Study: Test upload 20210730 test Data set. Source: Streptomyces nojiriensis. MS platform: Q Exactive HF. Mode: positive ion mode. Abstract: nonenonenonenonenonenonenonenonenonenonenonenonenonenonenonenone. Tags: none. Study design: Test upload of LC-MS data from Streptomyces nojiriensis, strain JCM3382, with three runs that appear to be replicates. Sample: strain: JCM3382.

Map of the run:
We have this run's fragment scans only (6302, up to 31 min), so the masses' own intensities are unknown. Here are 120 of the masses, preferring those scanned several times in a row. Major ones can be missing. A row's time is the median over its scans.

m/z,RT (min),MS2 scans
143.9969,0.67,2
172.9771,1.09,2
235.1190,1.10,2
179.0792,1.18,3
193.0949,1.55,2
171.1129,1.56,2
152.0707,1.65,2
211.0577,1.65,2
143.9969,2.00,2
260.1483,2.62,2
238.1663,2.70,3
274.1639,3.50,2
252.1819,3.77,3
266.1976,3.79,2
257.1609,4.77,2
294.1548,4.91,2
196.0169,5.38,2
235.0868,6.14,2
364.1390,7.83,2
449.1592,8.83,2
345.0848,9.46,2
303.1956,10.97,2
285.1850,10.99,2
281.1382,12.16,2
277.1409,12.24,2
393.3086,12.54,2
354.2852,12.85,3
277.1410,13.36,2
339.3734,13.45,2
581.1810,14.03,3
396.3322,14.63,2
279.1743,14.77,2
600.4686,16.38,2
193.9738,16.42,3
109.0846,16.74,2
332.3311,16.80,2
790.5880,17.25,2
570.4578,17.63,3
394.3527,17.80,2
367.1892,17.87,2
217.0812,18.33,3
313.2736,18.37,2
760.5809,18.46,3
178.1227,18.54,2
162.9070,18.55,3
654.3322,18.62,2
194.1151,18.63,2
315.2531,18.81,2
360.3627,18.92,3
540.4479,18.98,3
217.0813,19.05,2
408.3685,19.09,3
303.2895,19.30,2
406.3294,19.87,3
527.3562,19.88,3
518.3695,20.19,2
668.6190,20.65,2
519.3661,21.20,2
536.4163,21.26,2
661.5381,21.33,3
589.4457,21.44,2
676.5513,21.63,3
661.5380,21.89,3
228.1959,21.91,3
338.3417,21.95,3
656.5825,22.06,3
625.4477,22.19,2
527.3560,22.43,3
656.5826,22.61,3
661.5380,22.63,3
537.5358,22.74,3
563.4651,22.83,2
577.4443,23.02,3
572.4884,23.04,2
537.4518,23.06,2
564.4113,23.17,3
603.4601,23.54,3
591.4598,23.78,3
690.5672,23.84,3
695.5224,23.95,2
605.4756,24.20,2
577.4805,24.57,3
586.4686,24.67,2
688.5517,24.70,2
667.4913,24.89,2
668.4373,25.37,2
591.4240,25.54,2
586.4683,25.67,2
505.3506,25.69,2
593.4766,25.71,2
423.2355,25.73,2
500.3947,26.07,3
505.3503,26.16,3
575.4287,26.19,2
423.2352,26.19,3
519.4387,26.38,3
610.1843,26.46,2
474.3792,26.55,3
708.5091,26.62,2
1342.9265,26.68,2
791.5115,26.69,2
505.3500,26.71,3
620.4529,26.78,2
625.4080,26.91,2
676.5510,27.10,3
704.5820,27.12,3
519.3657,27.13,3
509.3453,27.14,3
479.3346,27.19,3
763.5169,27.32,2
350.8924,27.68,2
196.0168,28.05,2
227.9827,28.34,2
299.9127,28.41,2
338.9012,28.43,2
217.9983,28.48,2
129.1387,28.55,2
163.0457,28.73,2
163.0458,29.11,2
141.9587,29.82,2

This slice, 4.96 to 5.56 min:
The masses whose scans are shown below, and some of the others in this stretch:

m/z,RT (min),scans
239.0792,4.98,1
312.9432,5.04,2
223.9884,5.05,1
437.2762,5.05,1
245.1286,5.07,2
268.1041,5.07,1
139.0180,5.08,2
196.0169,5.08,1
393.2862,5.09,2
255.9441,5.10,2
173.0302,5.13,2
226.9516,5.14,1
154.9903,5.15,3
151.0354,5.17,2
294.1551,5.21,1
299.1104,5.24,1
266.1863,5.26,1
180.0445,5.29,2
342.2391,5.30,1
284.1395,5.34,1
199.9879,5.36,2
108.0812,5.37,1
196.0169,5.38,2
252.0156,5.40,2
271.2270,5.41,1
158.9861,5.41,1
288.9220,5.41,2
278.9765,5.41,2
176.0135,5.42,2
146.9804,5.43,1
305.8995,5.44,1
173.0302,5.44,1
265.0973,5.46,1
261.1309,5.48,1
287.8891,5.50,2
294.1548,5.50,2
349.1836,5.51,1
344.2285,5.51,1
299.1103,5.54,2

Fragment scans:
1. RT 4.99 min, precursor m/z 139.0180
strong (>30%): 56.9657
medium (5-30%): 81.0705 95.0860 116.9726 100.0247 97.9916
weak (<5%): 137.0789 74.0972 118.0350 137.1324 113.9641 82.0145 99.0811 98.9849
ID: Unassigned.

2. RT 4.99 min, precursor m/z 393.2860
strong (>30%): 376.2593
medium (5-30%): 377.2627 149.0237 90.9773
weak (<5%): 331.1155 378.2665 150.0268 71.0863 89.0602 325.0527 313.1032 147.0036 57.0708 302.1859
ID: Ion formula probably C21H37N4O3+. Estimated probability 0.64.
Chance of each structure for C21H33N3O3 [M+NH4]+:
- CC(C)(C)C(=O)Nc1cc(NC(=O)C(C)(C)C)cc(NC(=O)C(C)(C)C)c1, p=0.25
- something else, p=0.75
Annotated peaks:
- m/z 149.0237 C8H5O3+
- m/z 376.2593 C21H34N3O3+ loss of NH3

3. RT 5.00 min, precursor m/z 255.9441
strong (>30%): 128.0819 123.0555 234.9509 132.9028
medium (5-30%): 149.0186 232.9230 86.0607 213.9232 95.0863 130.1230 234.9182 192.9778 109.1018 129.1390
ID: No confident match or formula.

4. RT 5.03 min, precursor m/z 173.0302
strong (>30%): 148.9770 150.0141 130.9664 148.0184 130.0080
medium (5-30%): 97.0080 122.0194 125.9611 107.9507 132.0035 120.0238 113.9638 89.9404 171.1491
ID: Unknown.

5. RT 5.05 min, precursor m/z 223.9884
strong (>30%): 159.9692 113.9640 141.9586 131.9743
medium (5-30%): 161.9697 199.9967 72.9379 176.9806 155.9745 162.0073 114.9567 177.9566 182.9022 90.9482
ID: Likely inorganic or metal-containing ion. Estimated probability 0.80.

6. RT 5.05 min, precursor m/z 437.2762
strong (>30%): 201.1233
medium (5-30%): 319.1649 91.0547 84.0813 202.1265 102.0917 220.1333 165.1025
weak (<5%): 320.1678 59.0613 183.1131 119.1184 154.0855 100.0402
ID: [M+H]+ of C22H36N4O5, probably legonoxamine D, NCCCCCN(O)C(=O)CCC(=O)NCCCCCN(O)C(=O)Cc1ccccc1. Estimated probability 0.83. Class: Benzene and substituted derivatives.
Chance of each structure for C22H36N4O5 [M+H]+:
- legonoxamine D, NCCCCCN(O)C(=O)CCC(=O)NCCCCCN(O)C(=O)Cc1ccccc1, p=0.83
- something else, p=0.17
Annotated peaks:
- m/z 59.0613 C2H7N2+
- m/z 84.0813 C5H10N+
- m/z 91.0547 C7H7+ benzyl/tropylium
- m/z 102.0917 C5H12NO+
- m/z 165.1025 C9H13N2O+
- m/z 201.1233 C9H17N2O3+
- m/z 220.1333 C13H18NO2+

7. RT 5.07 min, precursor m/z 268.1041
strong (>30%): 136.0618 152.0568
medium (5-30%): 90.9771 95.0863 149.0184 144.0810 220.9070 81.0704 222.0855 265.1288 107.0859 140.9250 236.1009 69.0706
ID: Ion formula probably C10H14N5O4+. Estimated probability 0.58.
Annotated peaks:
- m/z 69.0706 C5H9+
- m/z 81.0704 C6H9+
- m/z 95.0863 C7H11+
- m/z 136.0618 C5H6N5+
- m/z 152.0568 C5H6N5O+

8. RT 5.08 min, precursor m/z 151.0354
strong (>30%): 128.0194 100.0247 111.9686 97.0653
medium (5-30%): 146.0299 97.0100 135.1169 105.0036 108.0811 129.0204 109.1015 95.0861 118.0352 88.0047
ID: Unassigned.

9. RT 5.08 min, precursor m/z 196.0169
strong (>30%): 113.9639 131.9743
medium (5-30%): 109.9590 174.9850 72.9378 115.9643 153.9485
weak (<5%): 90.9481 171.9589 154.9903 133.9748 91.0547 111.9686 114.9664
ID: Likely inorganic or metal-containing ion. Estimated probability 0.80.

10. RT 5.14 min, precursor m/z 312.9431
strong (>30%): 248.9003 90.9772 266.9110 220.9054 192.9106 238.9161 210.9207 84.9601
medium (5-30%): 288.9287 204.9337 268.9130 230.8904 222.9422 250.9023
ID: Likely inorganic or metal-containing ion. Estimated probability 0.80.

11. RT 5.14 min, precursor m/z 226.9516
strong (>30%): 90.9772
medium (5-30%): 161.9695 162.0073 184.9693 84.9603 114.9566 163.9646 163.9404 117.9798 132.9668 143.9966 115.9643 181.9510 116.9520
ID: Likely salt cluster ion. Estimated probability 0.65.

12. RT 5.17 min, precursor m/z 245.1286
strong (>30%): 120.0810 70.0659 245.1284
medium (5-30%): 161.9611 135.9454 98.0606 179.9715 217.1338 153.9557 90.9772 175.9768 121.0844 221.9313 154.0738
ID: Ion C14H17N2O2+, likely [M+H]+ of C14H16N2O2; structure open. Estimated probability 0.88. Class: Carboxylic acids and derivatives.
Chance of each structure:
- cyclo(L-Phe-D-Pro), O=C1NC(Cc2ccccc2)C(=O)N2CCCC12 as [M+H]+, p=0.21
- Prolylyphenylalanine, O=C(O)C(Cc1ccccc1)NC(=O)C1CCCN1 as [M+H-H2O]+, p=0.04
- something else, p=0.75
Annotated peaks:
- m/z 70.0659 C4H8N+
- m/z 98.0606 C5H8NO+
- m/z 120.0810 C8H10N+
- m/z 217.1338 C13H17N2O+ loss of CO
- m/z 245.1284 C14H17N2O2+ precursor

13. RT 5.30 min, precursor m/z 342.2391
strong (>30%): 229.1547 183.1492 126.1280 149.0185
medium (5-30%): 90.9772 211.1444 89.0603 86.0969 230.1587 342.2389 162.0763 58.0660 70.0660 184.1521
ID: Ion C17H32N3O4+, likely [M+H]+ of C17H31N3O4; structure open. Estimated probability 0.97. Class: Carboxylic acids and derivatives.
Chance of each structure for C17H31N3O4 [M+H]+:
- diprotin A, CCC(C)C(N)C(=O)N1CCCC1C(=O)NC(C(=O)O)C(C)CC, p=0.21
- CCC(C)C(NC(=O)C1CCCN1C(=O)C(N)C(C)(C)C)C(=O)O, p=0.07
- Leu-Pro-Ile, CCC(C)C(NC(=O)C1CCCN1C(=O)C(N)CC(C)C)C(=O)O, p=0.06
- Ile-Pro-Leu, CCC(C)C(N)C(=O)N1CCCC1C(=O)NC(CC(C)C)C(=O)O, p=0.06
- something else, p=0.60
Annotated peaks:
- m/z 58.0660 C3H8N+
- m/z 70.0660 C4H8N+
- m/z 86.0969 C5H12N+
- m/z 126.1280 C8H16N+
- m/z 162.0763 C6H12NO4+
- m/z 183.1492 C10H19N2O+
- m/z 211.1444 C11H19N2O2+
- m/z 229.1547 C11H21N2O3+
- m/z 342.2389 C17H32N3O4+ precursor

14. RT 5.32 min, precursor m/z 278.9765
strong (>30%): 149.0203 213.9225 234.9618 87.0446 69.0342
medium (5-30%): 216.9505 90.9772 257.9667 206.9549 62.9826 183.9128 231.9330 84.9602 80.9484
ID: Likely inorganic or metal-containing ion. Estimated probability 0.80.

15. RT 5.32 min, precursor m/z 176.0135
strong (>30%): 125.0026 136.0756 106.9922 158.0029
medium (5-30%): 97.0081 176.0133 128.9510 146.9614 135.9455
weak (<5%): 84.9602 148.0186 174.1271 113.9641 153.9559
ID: Losses from the precursor: H2O to 158.0029.

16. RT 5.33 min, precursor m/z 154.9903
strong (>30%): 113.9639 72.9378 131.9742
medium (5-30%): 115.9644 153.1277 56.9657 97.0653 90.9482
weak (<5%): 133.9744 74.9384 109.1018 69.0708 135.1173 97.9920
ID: Likely inorganic or metal-containing ion. Estimated probability 0.80.

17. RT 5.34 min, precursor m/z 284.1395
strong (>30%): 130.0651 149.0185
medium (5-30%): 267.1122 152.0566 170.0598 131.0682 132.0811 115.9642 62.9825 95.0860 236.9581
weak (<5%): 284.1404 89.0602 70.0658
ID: Tentatively cyclo(L-Trp-L-Pro), O=C1NC(Cc2c[nH]c3ccccc23)C(=O)N2CCCC12 or a related isomer (C16H17N3O2, [M+H]+).

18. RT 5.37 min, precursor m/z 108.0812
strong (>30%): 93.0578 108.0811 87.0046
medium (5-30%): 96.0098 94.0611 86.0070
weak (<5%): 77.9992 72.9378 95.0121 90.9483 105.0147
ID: Likely N-Methylaniline, CNc1ccccc1 or a close isomer (C7H9N, [M+H]+). Estimated probability 0.83. Class: Organonitrogen compounds.
Chance of each structure for C7H9N [M+H]+:
- N-Methylaniline, CNc1ccccc1, p=0.23
- something else, p=0.77
Annotated peaks:
- m/z 93.0578 C6H7N+•
- m/z 108.0811 C7H10N+ precursor

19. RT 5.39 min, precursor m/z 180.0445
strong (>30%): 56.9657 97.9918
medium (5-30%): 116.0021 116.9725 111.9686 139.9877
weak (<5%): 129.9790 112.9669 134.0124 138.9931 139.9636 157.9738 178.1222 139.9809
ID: Likely calcium adduct ion: CaC6H10N3O+. Estimated probability 0.52.

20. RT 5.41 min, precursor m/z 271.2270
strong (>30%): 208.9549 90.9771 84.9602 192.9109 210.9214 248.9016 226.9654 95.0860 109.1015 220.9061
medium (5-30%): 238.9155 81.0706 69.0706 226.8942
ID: By mass alone: 109.1015 C8H13+, 95.0860 C7H11+.

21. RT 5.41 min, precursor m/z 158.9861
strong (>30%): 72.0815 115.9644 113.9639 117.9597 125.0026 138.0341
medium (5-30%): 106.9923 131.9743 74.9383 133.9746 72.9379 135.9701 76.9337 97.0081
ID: Losses from the precursor: HCN to 131.9743, CH3NO to 113.9639.

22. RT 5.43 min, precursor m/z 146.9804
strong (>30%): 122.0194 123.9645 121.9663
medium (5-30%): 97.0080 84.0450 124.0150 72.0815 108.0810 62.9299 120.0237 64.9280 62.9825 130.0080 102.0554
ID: No annotation.

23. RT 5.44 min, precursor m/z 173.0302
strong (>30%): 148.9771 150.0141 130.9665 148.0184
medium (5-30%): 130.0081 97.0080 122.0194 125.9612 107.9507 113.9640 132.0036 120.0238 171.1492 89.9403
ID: Unknown.

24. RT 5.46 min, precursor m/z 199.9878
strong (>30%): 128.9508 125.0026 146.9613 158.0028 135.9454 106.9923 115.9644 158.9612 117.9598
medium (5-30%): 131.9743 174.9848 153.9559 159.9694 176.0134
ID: Likely iron adduct ion: FeC5H8N2O3+. Estimated probability 0.95.

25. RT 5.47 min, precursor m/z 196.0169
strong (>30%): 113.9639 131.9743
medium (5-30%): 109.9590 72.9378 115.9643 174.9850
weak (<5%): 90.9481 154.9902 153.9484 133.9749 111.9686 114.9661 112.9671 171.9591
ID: Likely inorganic or metal-containing ion. Estimated probability 0.80.

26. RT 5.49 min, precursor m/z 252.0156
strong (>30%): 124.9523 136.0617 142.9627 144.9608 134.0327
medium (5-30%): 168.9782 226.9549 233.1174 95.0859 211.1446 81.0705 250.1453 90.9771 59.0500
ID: Unassigned.

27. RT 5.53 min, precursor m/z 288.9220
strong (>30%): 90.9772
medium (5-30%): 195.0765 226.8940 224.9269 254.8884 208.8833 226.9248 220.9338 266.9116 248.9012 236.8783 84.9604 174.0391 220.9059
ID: Likely inorganic or metal-containing ion. Estimated probability 0.80.

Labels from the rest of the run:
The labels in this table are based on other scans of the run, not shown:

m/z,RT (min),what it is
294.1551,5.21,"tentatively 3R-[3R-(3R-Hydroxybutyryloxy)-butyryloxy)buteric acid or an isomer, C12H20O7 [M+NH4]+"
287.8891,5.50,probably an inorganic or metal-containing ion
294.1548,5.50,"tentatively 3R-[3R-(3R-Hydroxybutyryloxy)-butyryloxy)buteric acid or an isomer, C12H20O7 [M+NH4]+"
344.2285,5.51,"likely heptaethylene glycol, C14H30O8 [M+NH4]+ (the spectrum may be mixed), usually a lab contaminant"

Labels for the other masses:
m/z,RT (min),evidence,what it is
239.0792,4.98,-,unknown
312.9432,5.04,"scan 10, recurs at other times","probably an inorganic or metal-containing ion (perhaps background, or a peak's tail)"
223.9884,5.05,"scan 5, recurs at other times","probably an inorganic or metal-containing ion (perhaps background, or a peak's tail)"
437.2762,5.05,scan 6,"likely legonoxamine D, C22H36N4O5 [M+H]+"
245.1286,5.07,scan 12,probably C14H16N2O2 [M+H]+
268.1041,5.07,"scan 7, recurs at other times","tentatively C10H14N5O4+ (perhaps background, or a peak's tail)"
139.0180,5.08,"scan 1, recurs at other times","unknown (perhaps background, or a peak's tail)"
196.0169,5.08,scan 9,probably an inorganic or metal-containing ion
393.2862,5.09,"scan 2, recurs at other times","tentatively C21H37N4O3+ (perhaps background, or a peak's tail)"
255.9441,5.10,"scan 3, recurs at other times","unknown (perhaps background, or a peak's tail)"
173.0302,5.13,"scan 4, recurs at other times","unknown (perhaps background, or a peak's tail)"
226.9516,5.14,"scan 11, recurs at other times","probably a salt cluster ion (perhaps background, or a peak's tail)"
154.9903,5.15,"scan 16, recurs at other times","probably an inorganic or metal-containing ion (perhaps background, or a peak's tail)"
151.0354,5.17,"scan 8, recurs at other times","unknown (perhaps background, or a peak's tail)"
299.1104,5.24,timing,probably [M+Na]+ of the molecule that gives 294.1551 (C12H20O7)
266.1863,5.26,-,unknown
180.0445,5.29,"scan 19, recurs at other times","probably a calcium adduct ion (perhaps background, or a peak's tail)"
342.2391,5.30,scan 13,probably C17H31N3O4 [M+H]+
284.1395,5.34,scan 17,"tentatively cyclo(L-Trp-L-Pro) or an isomer, C16H17N3O2 [M+H]+"
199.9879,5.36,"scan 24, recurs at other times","probably an iron adduct ion (perhaps background, or a peak's tail)"
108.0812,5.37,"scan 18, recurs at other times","likely N-Methylaniline or an isomer, C7H9N [M+H]+ (perhaps background, or a peak's tail)"
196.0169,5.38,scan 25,probably an inorganic or metal-containing ion
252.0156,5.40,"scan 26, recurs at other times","unknown (perhaps background, or a peak's tail)"
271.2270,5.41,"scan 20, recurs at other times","unknown (perhaps background, or a peak's tail)"
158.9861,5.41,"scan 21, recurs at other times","unknown (perhaps background, or a peak's tail)"
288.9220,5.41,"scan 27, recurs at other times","probably an inorganic or metal-containing ion (perhaps background, or a peak's tail)"
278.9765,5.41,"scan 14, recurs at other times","probably an inorganic or metal-containing ion (perhaps background, or a peak's tail)"
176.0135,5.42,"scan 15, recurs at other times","unknown (perhaps background, or a peak's tail)"
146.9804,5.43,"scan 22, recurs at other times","unknown (perhaps background, or a peak's tail)"
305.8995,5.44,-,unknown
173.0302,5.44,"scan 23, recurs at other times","unknown (perhaps background, or a peak's tail)"
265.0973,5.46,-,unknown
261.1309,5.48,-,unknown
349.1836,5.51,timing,"probably [M+Na]+ of the molecule that gives 344.2285 (likely heptaethylene glycol), usually a lab contaminant"
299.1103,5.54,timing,probably [M+Na]+ of the molecule that gives 294.1548 (C12H20O7)

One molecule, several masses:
- At 5.21 min, 2 masses probably come from one molecule, tentatively 3R-[3R-(3R-Hydroxybutyryloxy)-butyryloxy)buteric acid or an isomer (C12H20O7): 294.1551 [M+NH4]+ and 299.1104 [M+Na]+.
- At 5.50 min, 2 masses probably come from one molecule, tentatively 3R-[3R-(3R-Hydroxybutyryloxy)-butyryloxy)buteric acid or an isomer (C12H20O7): 294.1548 [M+NH4]+ and 299.1103 [M+Na]+.
- At 5.51 min, 2 masses probably come from one molecule, likely heptaethylene glycol (C14H30O8), usually a lab contaminant: 344.2285 [M+NH4]+ and 349.1836 [M+Na]+.